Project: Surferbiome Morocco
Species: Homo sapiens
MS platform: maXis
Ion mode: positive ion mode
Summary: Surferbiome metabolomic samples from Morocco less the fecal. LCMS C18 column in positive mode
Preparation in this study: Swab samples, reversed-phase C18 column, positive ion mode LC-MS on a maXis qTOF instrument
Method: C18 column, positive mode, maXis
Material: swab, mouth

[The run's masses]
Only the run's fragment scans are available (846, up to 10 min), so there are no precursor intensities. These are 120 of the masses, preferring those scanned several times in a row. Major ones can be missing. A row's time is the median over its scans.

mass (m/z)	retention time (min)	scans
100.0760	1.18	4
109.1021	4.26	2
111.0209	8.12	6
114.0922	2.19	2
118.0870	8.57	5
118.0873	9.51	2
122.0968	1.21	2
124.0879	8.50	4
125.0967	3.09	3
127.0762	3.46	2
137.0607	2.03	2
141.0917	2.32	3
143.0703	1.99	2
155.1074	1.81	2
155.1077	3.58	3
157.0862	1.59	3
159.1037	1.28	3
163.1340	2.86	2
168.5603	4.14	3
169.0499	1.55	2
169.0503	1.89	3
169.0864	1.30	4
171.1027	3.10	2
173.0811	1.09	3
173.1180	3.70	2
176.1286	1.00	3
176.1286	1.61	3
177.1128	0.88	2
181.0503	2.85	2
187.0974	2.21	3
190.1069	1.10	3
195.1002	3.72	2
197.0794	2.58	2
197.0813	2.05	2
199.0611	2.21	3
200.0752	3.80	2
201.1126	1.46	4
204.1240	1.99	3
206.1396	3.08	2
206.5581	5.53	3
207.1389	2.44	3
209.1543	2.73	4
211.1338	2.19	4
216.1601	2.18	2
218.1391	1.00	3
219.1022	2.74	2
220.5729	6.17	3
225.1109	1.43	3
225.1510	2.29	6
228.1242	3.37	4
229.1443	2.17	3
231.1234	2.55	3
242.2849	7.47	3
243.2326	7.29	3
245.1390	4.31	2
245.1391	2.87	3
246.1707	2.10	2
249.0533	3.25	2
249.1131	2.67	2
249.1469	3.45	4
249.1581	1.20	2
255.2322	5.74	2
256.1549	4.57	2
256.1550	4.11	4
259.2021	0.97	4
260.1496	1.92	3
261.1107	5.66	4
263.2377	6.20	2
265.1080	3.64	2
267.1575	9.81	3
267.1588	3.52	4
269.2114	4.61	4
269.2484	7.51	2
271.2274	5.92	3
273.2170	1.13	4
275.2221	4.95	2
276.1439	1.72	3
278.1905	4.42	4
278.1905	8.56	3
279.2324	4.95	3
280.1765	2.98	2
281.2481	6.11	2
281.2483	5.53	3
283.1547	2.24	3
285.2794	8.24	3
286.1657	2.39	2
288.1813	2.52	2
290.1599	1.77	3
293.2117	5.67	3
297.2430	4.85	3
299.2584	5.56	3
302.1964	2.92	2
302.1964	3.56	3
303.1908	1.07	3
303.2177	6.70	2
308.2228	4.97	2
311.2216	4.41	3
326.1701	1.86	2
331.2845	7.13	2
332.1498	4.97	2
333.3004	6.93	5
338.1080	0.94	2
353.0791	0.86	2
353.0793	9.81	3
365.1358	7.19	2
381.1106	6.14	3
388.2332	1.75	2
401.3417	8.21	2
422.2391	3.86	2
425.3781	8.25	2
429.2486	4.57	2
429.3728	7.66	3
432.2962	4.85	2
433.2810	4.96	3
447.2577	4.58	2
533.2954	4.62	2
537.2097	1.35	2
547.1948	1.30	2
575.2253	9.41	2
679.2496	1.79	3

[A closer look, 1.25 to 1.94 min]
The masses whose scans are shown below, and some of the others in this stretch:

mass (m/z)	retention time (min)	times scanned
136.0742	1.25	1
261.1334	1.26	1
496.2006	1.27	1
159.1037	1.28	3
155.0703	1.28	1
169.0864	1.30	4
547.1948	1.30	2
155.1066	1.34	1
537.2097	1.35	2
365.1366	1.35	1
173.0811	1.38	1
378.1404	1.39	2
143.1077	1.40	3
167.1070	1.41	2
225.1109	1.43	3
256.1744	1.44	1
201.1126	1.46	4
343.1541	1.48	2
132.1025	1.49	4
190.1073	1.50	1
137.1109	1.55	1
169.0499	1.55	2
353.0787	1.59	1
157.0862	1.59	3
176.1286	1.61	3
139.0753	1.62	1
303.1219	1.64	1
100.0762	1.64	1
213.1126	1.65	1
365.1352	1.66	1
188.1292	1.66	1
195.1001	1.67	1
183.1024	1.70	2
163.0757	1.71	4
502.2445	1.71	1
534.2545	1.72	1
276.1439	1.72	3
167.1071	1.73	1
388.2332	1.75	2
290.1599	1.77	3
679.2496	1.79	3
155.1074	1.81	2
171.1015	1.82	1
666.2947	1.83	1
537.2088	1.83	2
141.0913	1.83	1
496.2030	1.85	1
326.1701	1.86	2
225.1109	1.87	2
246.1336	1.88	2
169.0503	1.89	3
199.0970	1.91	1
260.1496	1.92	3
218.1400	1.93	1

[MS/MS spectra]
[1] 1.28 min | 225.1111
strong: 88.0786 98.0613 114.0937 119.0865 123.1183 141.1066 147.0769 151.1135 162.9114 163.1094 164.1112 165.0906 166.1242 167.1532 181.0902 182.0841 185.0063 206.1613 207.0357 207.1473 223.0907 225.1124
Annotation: Ion formula probably C10H18NaO4+. The call may need more than this one scan. Much of the strong signal is not assigned to this ion.

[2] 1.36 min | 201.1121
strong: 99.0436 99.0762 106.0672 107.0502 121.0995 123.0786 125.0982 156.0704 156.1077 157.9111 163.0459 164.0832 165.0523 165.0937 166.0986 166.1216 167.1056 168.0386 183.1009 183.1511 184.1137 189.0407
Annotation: Ion formula probably C10H17O4+. A better scan would help confirm this. Much of the strong signal is not assigned to this ion.

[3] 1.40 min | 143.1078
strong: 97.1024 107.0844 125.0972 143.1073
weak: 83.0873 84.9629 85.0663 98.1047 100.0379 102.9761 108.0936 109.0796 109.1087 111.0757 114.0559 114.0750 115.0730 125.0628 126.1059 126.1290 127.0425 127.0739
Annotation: Ion C8H15O2+, likely [M+H]+ of C8H14O2; structure open. A better scan would help confirm this.
Peak assignments:
  83.0873: C6H11+ loss of C2H4O2
  85.0663: C5H9O+ loss of C3H6O
  97.1024: C7H13+ loss of CH2O2
  125.0972: C8H13O+ loss of H2O
  143.1073: C8H15O2+ precursor
Structure candidates for C8H14O2 [M+H]+, most likely first:
  gamma-Octanolactone, CCCCC1CCC(=O)O1, p=9%
  3,6-Octanedione, CCC(=O)CCC(=O)CC, p=4%
  6-methylheptane-2,5-dione, CC(=O)CCC(=O)C(C)C, p=3%
  3-methylheptane-2,6-dione, CC(=O)CCC(C)C(C)=O, p=3%
  2,5-Octanedione, CCCC(=O)CCC(C)=O, p=3%
  other, p=78%

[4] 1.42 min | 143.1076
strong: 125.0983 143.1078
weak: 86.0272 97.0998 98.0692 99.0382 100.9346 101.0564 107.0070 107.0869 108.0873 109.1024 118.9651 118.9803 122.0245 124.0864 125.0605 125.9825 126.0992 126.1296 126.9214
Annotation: Ion C8H15O2+, likely [M+H]+ of C8H14O2; structure open.

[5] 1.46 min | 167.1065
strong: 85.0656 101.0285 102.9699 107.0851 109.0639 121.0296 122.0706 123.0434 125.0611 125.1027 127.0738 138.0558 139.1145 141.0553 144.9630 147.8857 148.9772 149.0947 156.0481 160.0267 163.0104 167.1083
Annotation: Ion formula probably C10H15O2+. A better scan would help confirm this. Much of the strong signal is not assigned to this ion.

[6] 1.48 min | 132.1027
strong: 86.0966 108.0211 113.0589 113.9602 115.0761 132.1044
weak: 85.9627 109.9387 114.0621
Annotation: Ion C6H14NO2+, likely [M+H]+ of C6H13NO2; structure open.

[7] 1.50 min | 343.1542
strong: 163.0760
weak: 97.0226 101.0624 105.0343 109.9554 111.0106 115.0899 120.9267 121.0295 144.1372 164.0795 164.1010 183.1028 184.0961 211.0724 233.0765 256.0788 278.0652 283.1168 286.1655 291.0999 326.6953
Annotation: Tentatively Di(propylene glycol) dibenzoate, CC(COCC(C)OC(=O)c1ccccc1)OC(=O)c1ccccc1 or a related isomer (C20H22O5, [M+H]+).
Peak assignments:
  105.0343: C7H5O+
  121.0295: C7H5O2+
  163.0760: C10H11O2+ loss of C10H12O3
  183.1028: C10H15O3+ loss of C10H8O2
Structure candidates for C20H22O5 [M+H]+, most likely first:
  Di(propylene glycol) dibenzoate, CC(COCC(C)OC(=O)c1ccccc1)OC(=O)c1ccccc1, p=43%
  other, p=57%

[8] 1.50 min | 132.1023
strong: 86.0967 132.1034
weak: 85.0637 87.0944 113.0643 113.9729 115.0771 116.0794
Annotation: Ion C6H14NO2+, likely [M+H]+ of C6H13NO2; structure open.
Peak assignments:
  86.0967: C5H12N+ loss of CH2O2
  115.0771: C6H11O2+ loss of NH3
  132.1034: C6H14NO2+ precursor
Structure candidates for C6H13NO2 [M+H]+, most likely first:
  Leucine, CC(C)CC(N)C(=O)O, p=10%
  Isoleucine, CCC(C)C(N)C(=O)O, p=4%
  other, p=86%

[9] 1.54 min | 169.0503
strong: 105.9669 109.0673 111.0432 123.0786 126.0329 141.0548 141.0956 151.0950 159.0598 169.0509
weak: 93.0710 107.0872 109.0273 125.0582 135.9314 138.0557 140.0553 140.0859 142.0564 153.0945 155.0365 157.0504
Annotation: Ion C8H9O4+, likely [M+H]+ of C8H8O4; structure open.

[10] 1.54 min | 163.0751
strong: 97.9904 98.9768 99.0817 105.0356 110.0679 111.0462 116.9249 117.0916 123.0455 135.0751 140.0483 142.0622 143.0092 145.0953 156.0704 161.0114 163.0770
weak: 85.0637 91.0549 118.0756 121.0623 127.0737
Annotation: Ion formula probably C10H11O2+. A better scan would help confirm this. Much of the strong signal is not assigned to this ion.

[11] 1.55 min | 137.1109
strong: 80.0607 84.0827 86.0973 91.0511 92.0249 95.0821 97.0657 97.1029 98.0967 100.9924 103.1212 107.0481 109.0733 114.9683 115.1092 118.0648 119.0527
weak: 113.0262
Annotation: Fragments with one fitting formula: 84.0827 C5H10N+. Possible markers: 84.0827 (lysine or pipecolate immonium).

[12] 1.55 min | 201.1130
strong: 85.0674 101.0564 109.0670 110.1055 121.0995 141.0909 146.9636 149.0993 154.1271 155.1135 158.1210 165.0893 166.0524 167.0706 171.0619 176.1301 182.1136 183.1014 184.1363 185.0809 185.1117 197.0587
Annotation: Ion formula probably C10H17O4+. Much of the strong signal is not assigned to this ion.

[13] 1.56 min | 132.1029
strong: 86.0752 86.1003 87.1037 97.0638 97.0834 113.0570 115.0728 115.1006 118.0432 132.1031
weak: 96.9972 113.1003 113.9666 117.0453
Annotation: Ion C6H14NO2+, likely [M+H]+ of C6H13NO2; structure open.

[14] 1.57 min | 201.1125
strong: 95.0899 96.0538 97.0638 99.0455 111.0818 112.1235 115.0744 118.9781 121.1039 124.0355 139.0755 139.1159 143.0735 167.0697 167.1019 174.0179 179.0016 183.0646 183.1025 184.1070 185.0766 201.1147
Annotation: Ion formula probably C10H17O4+.

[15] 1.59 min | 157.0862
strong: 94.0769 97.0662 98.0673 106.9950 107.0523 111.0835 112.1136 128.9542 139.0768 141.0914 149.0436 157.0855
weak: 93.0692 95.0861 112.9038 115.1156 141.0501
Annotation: Ion formula probably C8H13O3+.

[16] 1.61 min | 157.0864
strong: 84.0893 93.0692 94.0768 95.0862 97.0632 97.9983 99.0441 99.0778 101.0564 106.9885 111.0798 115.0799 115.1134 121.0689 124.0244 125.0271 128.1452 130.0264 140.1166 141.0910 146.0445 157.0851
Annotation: Neutral losses: CH2O2 to 111.0798, CH2O2 + H2O to 93.0692.

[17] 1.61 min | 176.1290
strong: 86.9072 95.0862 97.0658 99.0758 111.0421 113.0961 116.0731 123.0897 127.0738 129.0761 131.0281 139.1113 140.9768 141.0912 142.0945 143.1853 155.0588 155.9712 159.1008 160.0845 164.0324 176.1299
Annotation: Ion formula C8H18NO3+; adduct and structure open. Much of the strong signal is not assigned to this ion.

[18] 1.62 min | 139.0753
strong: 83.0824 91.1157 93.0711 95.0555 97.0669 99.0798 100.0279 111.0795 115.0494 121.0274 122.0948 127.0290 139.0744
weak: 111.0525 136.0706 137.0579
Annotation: Neutral losses: CO to 111.0795. Fragments with one fitting formula: 97.0669 C6H9O+, 93.0711 C7H9+.

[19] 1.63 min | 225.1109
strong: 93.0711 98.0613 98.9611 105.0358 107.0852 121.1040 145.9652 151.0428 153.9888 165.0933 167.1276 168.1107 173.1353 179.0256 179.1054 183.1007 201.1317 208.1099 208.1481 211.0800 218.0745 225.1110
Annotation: Ion formula probably C10H18NaO4+. The call may need more than this one scan.

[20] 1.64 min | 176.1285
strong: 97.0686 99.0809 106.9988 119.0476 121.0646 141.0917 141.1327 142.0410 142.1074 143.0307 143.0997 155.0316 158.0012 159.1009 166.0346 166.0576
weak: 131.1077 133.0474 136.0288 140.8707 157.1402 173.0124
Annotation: Ion formula probably C8H18NO3+. Much of the strong signal is not assigned to this ion.

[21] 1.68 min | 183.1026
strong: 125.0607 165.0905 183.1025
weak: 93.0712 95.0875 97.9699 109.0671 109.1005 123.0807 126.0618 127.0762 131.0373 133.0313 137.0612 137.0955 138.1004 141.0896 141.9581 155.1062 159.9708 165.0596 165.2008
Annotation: Ion formula C10H15O3+; adduct and structure open. A better scan would help confirm this.

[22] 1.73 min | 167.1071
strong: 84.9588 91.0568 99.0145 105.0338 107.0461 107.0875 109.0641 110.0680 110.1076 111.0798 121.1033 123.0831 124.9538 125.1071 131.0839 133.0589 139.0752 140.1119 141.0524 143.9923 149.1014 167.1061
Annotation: Neutral losses: C2H4 to 139.0752. Fragments with one fitting formula: 123.0831 C8H11O+, 121.1033 C9H13+, 107.0875 C8H11+.

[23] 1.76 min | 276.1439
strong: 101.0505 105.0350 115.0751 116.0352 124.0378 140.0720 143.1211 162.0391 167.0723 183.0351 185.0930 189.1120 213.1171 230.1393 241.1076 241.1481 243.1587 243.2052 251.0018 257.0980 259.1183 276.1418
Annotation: Neutral losses: NH3 to 259.1183, H2O + NH3 to 241.1076, CH2O2 to 230.1393. Fragments with one fitting formula: 116.0352 C4H6NO3+.

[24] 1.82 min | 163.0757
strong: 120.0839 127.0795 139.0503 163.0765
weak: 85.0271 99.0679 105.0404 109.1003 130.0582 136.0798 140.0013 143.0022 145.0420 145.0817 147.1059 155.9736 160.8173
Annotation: Ion formula probably C10H11O2+. A better scan would help confirm this. Much of the strong signal is not assigned to this ion.

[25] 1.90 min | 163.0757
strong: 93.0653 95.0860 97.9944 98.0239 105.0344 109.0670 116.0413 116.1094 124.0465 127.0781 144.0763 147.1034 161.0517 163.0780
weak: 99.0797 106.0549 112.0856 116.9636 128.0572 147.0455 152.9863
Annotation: Ion formula probably C10H11O2+. A better scan would help confirm this. Much of the strong signal is not assigned to this ion.

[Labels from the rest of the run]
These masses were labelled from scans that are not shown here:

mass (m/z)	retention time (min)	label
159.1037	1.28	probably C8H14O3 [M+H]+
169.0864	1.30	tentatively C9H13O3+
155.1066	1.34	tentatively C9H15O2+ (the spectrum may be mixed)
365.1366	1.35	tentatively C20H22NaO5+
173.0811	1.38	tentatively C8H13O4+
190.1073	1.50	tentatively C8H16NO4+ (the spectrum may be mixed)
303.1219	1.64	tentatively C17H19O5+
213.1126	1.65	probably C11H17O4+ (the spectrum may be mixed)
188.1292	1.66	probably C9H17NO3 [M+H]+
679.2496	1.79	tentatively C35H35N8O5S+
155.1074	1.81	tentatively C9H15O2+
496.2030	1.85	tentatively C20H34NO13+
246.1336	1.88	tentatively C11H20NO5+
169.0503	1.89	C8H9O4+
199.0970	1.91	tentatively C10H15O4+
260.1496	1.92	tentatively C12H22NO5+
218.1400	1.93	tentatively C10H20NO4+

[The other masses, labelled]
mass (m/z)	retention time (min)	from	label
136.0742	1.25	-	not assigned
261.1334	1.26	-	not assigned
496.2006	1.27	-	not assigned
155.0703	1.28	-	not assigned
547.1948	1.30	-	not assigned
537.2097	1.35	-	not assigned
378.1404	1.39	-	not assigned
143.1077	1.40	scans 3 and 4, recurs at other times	probably C8H14O2 [M+H]+ (perhaps background, or a peak's tail)
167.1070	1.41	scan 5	tentatively C10H15O2+ (the spectrum may be mixed)
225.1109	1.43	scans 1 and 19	tentatively C10H18NaO4+ (the spectrum may be mixed)
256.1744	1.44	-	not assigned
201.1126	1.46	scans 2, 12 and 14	tentatively C10H17O4+ (the spectrum may be mixed)
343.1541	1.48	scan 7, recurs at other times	tentatively Di(propylene glycol) dibenzoate or an isomer, C20H22O5 [M+H]+, usually a lab contaminant (perhaps background, or a peak's tail)
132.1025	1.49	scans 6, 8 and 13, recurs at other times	probably C6H13NO2 [M+H]+ (perhaps background, or a peak's tail)
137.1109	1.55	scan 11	not assigned
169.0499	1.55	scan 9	probably C8H8O4 [M+H]+
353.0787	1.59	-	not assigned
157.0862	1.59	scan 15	tentatively C8H13O3+
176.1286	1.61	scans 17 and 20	probably C8H18NO3+ (the spectrum may be mixed)
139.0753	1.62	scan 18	not assigned
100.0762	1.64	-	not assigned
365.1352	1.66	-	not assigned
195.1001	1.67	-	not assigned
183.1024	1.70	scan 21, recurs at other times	probably C10H15O3+ (perhaps background, or a peak's tail)
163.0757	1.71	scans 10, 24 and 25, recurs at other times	tentatively C10H11O2+ (the spectrum may be mixed) (perhaps background, or a peak's tail)
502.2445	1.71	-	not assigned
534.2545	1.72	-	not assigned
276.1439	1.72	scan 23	not assigned
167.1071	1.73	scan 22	not assigned
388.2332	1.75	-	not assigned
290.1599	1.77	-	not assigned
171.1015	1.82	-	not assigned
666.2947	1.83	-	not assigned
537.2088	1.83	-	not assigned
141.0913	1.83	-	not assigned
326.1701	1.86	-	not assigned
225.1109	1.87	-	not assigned